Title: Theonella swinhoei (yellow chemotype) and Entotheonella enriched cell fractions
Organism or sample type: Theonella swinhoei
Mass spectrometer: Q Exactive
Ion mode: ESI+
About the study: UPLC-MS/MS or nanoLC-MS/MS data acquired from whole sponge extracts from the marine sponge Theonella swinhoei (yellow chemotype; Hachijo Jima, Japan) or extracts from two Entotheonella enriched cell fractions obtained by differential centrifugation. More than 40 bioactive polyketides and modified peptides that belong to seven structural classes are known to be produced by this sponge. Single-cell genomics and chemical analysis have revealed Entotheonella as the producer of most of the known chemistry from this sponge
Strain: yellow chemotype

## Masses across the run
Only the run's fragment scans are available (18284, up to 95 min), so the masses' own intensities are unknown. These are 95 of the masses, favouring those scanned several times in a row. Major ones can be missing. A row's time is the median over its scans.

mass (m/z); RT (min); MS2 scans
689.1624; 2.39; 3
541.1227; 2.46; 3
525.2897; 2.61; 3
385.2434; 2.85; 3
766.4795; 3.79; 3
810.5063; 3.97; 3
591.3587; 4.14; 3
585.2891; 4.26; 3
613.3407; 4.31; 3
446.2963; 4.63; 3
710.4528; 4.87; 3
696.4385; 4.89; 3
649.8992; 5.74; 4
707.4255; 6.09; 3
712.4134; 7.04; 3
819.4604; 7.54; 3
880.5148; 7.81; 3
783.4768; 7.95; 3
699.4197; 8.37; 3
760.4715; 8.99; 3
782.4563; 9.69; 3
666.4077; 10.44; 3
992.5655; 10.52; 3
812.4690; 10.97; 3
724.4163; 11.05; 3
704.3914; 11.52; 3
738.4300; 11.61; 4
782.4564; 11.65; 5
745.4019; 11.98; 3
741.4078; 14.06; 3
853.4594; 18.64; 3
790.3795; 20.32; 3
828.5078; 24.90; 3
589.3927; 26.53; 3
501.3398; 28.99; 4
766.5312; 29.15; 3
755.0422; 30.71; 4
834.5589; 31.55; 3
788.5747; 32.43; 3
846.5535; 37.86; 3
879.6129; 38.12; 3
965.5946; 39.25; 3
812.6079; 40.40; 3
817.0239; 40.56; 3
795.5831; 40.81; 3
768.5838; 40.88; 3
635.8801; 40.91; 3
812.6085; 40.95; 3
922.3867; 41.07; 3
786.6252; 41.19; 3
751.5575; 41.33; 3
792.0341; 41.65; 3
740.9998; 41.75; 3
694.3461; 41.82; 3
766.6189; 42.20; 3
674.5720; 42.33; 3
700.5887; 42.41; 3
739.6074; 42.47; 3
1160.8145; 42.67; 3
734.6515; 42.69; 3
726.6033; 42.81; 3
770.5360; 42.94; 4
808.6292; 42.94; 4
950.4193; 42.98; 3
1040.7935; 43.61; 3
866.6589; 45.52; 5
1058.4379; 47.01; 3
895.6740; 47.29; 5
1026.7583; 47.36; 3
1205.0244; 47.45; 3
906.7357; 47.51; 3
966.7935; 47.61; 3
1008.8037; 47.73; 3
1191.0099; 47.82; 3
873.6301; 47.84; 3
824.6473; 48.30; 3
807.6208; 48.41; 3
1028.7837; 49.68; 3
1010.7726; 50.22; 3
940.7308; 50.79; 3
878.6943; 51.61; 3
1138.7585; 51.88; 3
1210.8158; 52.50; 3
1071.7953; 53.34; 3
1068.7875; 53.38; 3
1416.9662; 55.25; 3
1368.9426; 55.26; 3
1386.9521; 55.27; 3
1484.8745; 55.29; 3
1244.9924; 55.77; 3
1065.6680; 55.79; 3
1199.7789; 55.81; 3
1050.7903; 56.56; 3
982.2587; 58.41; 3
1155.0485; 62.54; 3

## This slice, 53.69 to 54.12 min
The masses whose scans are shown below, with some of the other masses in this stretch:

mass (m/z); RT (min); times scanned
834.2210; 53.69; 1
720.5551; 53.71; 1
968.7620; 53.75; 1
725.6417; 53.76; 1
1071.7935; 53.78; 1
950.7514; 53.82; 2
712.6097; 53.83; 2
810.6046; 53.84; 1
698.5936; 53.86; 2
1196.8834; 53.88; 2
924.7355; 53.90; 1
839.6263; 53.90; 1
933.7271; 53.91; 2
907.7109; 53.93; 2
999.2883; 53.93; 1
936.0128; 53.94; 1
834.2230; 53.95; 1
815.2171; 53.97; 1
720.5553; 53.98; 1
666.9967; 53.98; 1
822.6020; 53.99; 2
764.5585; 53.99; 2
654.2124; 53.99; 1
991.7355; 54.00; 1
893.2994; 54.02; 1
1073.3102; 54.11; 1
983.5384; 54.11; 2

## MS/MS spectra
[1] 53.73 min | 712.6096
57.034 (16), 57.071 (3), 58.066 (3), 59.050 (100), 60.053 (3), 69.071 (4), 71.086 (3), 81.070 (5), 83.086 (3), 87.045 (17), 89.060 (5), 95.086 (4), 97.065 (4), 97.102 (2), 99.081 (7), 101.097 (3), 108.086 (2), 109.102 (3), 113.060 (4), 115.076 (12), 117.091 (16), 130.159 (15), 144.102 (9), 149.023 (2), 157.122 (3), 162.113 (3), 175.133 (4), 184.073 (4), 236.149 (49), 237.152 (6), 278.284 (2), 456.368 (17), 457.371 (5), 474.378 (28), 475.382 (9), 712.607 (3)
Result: DGTS 32:0, C42H81NO7, [M+H]+; DGTS or DGTA betaine lipid by its class-specific fragments.
Peak formulas, by exact mass: m/z 712.607 C42H82NO7+ (precursor); m/z 474.378 C26H52NO6+; m/z 456.368 C26H50NO5+; m/z 236.149 C10H22NO5+; m/z 144.102 C7H14NO2+; m/z 130.159 C8H20N+; m/z 117.091 C6H13O2+; m/z 115.076 C6H11O2+; m/z 99.081 C6H11O+; m/z 87.045 C4H7O2+; m/z 81.070 C6H9+; m/z 59.050 C3H7O+; m/z 57.034 C3H5O+

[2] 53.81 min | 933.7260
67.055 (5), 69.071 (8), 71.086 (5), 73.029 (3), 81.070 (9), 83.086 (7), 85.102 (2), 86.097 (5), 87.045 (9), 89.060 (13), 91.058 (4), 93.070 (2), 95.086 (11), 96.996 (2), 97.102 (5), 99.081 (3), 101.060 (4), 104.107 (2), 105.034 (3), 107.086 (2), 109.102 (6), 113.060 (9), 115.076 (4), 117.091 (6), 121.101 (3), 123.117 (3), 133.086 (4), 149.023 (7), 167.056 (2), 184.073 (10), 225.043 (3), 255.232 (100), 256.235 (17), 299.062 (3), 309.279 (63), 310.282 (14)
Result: By mass alone: 97.102 C7H13+, 89.060 C4H9O2+, 87.045 C4H7O2+, 83.086 C6H11+, 81.070 C6H9+, 69.071 C5H9+.

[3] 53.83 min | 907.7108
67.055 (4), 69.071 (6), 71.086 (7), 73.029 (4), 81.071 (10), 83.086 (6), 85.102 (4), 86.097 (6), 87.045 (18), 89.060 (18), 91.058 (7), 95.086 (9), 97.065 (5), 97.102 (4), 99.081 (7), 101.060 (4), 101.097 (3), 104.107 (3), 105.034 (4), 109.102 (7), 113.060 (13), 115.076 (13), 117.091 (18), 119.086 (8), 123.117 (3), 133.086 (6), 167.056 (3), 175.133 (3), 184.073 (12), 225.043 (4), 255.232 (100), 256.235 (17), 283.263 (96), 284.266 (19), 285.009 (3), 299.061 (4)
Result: By mass alone: 89.060 C4H9O2+, 87.045 C4H7O2+, 86.097 C5H12N+, 83.086 C6H11+, 81.071 C6H9+, 71.086 C5H11+, 69.071 C5H9+. Possible markers: 89.060 (polyethylene glycol unit).

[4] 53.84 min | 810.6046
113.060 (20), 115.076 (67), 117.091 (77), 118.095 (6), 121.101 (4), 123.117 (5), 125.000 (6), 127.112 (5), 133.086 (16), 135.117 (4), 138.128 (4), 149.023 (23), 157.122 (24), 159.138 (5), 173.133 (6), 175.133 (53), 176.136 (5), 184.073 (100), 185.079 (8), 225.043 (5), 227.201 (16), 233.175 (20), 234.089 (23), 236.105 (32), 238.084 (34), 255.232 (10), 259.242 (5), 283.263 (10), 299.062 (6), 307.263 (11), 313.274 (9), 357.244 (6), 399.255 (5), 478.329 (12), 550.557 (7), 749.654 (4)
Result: Level 3: PC 38:4 | C46H84NO8P | [M+H]+.
Peak formulas, by exact mass: m/z 550.557 C36H72NO2+; m/z 478.329 C24H49NO6P+; m/z 313.274 C19H37O3+; m/z 307.263 C20H35O2+; m/z 283.263 C18H35O2+; m/z 259.242 C19H31+; m/z 255.232 C16H31O2+; m/z 238.084 C8H17NO5P+; m/z 236.105 C9H19NO4P+; m/z 234.089 C9H17NO4P+; m/z 233.175 C12H25O4+; m/z 227.201 C14H27O2+; m/z 184.073 C5H15NO4P+; m/z 175.133 C9H19O3+; m/z 173.133 C13H17+; m/z 159.138 C9H19O2+; m/z 157.122 C9H17O2+; m/z 138.128 C9H16N+; m/z 135.117 C10H15+; m/z 127.112 C8H15O+; m/z 125.000 C2H6O4P+; m/z 123.117 C9H15+; m/z 121.101 C9H13+; m/z 117.091 C6H13O2+; m/z 115.076 C6H11O2+; m/z 113.060 C6H9O2+

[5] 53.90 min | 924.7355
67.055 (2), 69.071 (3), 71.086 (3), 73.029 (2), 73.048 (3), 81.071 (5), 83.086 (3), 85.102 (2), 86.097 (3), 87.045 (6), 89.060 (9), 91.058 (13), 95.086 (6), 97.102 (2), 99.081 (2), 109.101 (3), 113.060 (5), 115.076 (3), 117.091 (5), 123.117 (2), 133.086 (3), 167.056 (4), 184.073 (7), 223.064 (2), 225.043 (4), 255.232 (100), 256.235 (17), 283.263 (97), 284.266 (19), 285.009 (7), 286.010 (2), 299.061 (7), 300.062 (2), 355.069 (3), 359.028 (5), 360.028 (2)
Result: Best ion formula, uncertain: C50H102NO13+.
Peak formulas, by exact mass: m/z 285.009 C7H9O12+; m/z 283.263 C18H35O2+; m/z 255.232 C16H31O2+; m/z 117.091 C6H13O2+; m/z 113.060 C6H9O2+; m/z 95.086 C7H11+; m/z 87.045 C4H7O2+; m/z 81.071 C6H9+
Ranked candidates for C50H98O13 [M+NH4]+: CCCCCCCCCCCCCCCC(=O)OCCOCCOCCOCCOCCOCCOCCOCCOCCOCCOC(=O)CCCCCCCCCCCCC (in silico): 0.19; not listed: 0.81

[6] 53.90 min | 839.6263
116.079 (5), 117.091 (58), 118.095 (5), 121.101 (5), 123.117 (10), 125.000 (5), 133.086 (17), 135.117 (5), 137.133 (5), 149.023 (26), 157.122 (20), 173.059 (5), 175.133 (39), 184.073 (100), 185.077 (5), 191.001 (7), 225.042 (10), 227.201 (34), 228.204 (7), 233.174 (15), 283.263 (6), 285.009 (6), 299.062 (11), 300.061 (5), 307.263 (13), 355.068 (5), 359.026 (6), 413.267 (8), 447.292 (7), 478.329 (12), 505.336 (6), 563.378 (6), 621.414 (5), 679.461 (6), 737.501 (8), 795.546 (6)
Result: Best ion formula, uncertain: C47H88N2O8P+. This ion alone may not settle the call.
Peak formulas, by exact mass: m/z 563.378 C29H56O8P+; m/z 505.336 C26H50O7P+; m/z 478.329 C24H49NO6P+; m/z 283.263 C18H35O2+; m/z 233.174 C12H25O4+; m/z 227.201 C14H27O2+; m/z 184.073 C5H15NO4P+; m/z 175.133 C9H19O3+; m/z 157.122 C9H17O2+; m/z 137.133 C10H17+; m/z 135.117 C10H15+; m/z 123.117 C9H15+; m/z 121.101 C9H13+; m/z 117.091 C6H13O2+

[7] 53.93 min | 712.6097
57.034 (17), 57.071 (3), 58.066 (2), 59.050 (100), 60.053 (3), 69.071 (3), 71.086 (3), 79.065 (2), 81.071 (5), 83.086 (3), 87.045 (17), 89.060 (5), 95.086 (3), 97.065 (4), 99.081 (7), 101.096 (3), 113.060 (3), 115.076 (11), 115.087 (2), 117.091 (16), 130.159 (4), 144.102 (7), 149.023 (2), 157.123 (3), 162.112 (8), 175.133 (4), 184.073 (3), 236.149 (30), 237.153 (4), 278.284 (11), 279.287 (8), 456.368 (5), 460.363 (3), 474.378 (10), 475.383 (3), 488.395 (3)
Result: Lipid: DGTS 32:0 (C42H81NO7, [M+H]+).
Peak formulas, by exact mass: m/z 474.378 C26H52NO6+; m/z 456.368 C26H50NO5+; m/z 278.284 C19H36N+; m/z 236.149 C10H22NO5+; m/z 162.112 C7H16NO3+; m/z 144.102 C7H14NO2+; m/z 130.159 C8H20N+; m/z 117.091 C6H13O2+; m/z 115.076 C6H11O2+; m/z 99.081 C6H11O+; m/z 87.045 C4H7O2+; m/z 81.071 C6H9+; m/z 59.050 C3H7O+; m/z 57.034 C3H5O+

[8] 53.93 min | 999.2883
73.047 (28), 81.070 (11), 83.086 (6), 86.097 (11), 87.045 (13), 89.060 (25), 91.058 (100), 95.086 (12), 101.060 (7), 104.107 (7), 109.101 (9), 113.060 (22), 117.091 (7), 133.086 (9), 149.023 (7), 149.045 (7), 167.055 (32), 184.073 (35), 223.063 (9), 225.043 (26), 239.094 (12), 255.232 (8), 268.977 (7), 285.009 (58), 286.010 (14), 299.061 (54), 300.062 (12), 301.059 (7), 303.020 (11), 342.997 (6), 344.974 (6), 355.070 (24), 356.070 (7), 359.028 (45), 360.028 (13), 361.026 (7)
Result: Likely siloxane background ion.

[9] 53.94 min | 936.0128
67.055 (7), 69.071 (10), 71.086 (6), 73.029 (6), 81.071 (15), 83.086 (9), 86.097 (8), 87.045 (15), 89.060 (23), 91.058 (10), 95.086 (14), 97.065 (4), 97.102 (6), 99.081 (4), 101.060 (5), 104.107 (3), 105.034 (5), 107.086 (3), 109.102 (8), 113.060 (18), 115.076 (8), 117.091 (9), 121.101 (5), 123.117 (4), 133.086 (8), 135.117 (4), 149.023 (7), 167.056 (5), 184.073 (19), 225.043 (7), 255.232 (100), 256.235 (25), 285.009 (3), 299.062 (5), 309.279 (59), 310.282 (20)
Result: By mass alone: 97.102 C7H13+, 89.060 C4H9O2+, 87.045 C4H7O2+, 86.097 C5H12N+, 83.086 C6H11+, 81.071 C6H9+, 73.029 C3H5O2+, 71.086 C5H11+, 69.071 C5H9+, 67.055 C5H7+. Possible markers: 89.060 (polyethylene glycol unit).

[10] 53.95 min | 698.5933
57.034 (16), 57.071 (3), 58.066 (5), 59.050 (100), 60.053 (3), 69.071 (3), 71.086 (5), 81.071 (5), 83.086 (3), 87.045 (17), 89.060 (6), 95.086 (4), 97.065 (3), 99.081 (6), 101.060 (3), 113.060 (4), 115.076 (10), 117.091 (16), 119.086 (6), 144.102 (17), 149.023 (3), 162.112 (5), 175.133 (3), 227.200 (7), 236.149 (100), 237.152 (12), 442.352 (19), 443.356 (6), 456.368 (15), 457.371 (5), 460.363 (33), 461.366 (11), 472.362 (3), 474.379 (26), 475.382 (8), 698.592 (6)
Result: [M+H]+ of DGTS 31:0, C41H79NO7 (rule-based lipid annotation). Only the total of carbons and double bonds is known.
Peak formulas, by exact mass: m/z 698.592 C41H80NO7+ (precursor); m/z 474.379 C26H52NO6+; m/z 460.363 C25H50NO6+; m/z 456.368 C26H50NO5+; m/z 442.352 C25H48NO5+; m/z 236.149 C10H22NO5+; m/z 227.200 C14H27O2+; m/z 162.112 C7H16NO3+; m/z 144.102 C7H14NO2+; m/z 119.086 C9H11+; m/z 117.091 C6H13O2+; m/z 115.076 C6H11O2+; m/z 113.060 C6H9O2+; m/z 99.081 C6H11O+; m/z 95.086 C7H11+; m/z 87.045 C4H7O2+; m/z 81.071 C6H9+; m/z 71.086 C5H11+; m/z 59.050 C3H7O+; m/z 58.066 C3H8N+; m/z 57.034 C3H5O+

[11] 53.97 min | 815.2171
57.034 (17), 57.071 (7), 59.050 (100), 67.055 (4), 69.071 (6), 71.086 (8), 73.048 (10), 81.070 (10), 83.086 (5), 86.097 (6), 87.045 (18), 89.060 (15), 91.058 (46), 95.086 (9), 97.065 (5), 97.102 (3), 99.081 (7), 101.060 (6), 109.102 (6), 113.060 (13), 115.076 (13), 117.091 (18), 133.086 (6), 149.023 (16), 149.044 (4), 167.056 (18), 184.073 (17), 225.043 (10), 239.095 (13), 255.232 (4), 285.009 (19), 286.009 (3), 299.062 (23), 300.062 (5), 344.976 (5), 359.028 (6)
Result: By mass alone: 89.060 C4H9O2+, 87.045 C4H7O2+, 86.097 C5H12N+, 81.070 C6H9+, 71.086 C5H11+, 69.071 C5H9+, 59.050 C3H7O+, 57.071 C4H9+, 57.034 C3H5O+. Possible markers: 89.060 (polyethylene glycol unit).

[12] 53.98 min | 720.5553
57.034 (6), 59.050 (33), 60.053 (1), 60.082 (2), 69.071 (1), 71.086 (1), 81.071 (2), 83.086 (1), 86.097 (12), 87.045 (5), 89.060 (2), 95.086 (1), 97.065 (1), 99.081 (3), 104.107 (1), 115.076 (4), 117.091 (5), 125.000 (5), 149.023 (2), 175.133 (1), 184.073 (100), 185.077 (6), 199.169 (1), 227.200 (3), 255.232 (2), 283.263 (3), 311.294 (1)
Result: Level 3: PC 31:0 | C39H78NO8P | [M+H]+. Sum composition; the individual chains are not resolved.
Peak formulas, by exact mass: m/z 184.073 C5H15NO4P+; m/z 125.000 C2H6O4P+; m/z 117.091 C6H13O2+; m/z 87.045 C4H7O2+; m/z 86.097 C5H12N+; m/z 59.050 C3H7O+; m/z 57.034 C3H5O+

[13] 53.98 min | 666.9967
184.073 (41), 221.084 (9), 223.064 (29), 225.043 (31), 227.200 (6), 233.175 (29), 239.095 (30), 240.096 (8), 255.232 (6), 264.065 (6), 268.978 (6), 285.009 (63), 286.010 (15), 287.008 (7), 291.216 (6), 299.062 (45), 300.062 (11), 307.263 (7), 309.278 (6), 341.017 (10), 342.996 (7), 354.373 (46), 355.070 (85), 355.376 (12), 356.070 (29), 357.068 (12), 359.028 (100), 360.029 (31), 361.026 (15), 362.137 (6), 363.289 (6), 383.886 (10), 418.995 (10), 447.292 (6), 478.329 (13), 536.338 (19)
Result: Likely siloxane background ion.

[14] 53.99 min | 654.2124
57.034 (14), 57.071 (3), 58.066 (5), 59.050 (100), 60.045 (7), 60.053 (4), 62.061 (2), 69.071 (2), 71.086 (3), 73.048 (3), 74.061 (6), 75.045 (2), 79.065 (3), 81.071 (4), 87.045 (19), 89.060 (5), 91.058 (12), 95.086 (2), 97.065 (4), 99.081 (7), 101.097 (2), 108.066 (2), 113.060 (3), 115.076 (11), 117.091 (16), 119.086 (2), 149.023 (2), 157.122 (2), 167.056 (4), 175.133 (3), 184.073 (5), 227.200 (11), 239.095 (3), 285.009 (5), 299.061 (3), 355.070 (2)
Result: By mass alone: 89.060 C4H9O2+, 87.045 C4H7O2+, 74.061 C3H8NO+, 60.045 C2H6NO+, 59.050 C3H7O+, 57.034 C3H5O+.

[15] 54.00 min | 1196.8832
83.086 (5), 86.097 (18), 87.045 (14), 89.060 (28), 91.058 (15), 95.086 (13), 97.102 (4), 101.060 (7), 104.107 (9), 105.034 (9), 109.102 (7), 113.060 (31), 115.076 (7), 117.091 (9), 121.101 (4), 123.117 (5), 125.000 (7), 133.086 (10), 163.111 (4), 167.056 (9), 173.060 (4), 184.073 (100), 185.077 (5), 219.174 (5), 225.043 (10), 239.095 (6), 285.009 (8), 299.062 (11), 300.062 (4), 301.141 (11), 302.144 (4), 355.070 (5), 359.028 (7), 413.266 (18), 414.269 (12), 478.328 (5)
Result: By mass alone: 104.107 C5H14NO+, 89.060 C4H9O2+, 87.045 C4H7O2+, 86.097 C5H12N+, 83.086 C6H11+. Possible markers: 89.060 (polyethylene glycol unit).

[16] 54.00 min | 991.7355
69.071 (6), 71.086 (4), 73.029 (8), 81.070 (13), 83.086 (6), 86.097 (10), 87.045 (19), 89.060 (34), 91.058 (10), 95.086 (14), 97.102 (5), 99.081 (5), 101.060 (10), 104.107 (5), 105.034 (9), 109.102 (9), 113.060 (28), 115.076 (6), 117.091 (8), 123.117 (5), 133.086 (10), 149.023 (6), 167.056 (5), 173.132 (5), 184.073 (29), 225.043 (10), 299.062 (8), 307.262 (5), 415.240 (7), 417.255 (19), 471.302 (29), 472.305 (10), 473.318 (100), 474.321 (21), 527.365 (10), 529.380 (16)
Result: By mass alone: 97.102 C7H13+, 89.060 C4H9O2+, 87.045 C4H7O2+, 86.097 C5H12N+, 83.086 C6H11+, 81.070 C6H9+, 73.029 C3H5O2+, 69.071 C5H9+. Possible markers: 89.060 (polyethylene glycol unit).

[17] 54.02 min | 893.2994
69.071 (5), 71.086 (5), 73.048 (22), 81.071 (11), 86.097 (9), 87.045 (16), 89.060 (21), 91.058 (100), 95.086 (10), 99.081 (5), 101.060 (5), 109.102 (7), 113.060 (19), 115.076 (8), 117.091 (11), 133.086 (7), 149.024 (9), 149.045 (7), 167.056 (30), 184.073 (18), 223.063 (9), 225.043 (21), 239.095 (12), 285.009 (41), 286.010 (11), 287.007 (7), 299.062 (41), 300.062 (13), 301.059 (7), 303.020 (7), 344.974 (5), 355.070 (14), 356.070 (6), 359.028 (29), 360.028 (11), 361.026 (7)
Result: By mass alone: 89.060 C4H9O2+, 87.045 C4H7O2+, 86.097 C5H12N+, 81.071 C6H9+, 69.071 C5H9+. Possible markers: 89.060 (polyethylene glycol unit).

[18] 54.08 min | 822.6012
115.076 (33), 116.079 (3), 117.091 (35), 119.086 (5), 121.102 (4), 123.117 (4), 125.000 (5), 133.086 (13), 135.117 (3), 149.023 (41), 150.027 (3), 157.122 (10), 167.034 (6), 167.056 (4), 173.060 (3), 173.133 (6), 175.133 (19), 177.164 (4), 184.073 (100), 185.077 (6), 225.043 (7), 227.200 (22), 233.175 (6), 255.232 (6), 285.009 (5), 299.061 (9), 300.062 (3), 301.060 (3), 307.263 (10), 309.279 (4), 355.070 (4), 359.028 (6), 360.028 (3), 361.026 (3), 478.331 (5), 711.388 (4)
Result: Ion formula C47H85NO8P+; adduct and structure open. Class: Glycerophospholipids.
Peak formulas, by exact mass: m/z 478.331 C24H49NO6P+; m/z 307.263 C20H35O2+; m/z 255.232 C16H31O2+; m/z 233.175 C12H25O4+; m/z 227.200 C14H27O2+; m/z 184.073 C5H15NO4P+; m/z 175.133 C9H19O3+; m/z 173.133 C13H17+; m/z 167.034 C8H7O4+; m/z 157.122 C9H17O2+; m/z 125.000 C2H6O4P+; m/z 123.117 C9H15+; m/z 119.086 C9H11+; m/z 117.091 C6H13O2+; m/z 115.076 C6H11O2+

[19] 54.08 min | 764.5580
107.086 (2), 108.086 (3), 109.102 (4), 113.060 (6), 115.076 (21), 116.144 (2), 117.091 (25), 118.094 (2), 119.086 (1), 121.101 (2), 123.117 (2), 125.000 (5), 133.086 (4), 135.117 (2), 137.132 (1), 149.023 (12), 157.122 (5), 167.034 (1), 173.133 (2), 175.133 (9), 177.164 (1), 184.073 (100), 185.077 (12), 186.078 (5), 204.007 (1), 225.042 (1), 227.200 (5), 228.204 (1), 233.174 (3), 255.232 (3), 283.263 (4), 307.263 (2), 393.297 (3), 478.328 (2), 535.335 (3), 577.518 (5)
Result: [M+H]+ of PC O-36:6, C44H78NO7P (rule-based lipid annotation).
Peak formulas, by exact mass: m/z 227.200 C14H27O2+; m/z 184.073 C5H15NO4P+; m/z 175.133 C9H19O3+; m/z 157.122 C9H17O2+; m/z 125.000 C2H6O4P+; m/z 117.091 C6H13O2+; m/z 115.076 C6H11O2+; m/z 113.060 C6H9O2+

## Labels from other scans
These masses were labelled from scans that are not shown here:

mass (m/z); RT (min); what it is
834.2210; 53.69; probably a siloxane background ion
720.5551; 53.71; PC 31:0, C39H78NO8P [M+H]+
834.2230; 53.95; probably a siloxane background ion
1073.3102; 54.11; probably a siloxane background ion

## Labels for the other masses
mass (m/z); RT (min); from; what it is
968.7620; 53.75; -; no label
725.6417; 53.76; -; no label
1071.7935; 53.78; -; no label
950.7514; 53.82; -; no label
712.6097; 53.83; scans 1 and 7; DGTS 32:0, C42H81NO7 [M+H]+
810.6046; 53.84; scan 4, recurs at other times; PC 38:4, C46H84NO8P [M+H]+ (perhaps background, or a peak's tail)
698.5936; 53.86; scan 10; DGTS 31:0, C41H79NO7 [M+H]+
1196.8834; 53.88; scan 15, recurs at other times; no label (perhaps background, or a peak's tail)
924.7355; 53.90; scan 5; tentatively C50H102NO13+
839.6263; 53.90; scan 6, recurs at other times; tentatively C47H88N2O8P+ (perhaps background, or a peak's tail)
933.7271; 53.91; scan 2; no label
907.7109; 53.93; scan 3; no label
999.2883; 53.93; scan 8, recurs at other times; probably a siloxane background ion (perhaps background, or a peak's tail)
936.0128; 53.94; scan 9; no label
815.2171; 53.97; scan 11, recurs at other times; no label (perhaps background, or a peak's tail)
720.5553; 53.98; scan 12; PC 31:0, C39H78NO8P [M+H]+
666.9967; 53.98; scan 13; probably a siloxane background ion
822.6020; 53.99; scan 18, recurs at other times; C47H85NO8P+ (perhaps background, or a peak's tail)
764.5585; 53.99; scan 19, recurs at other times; PC O-36:6, C44H78NO7P [M+H]+ (perhaps background, or a peak's tail)
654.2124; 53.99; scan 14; no label
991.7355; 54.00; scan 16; no label
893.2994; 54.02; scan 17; no label
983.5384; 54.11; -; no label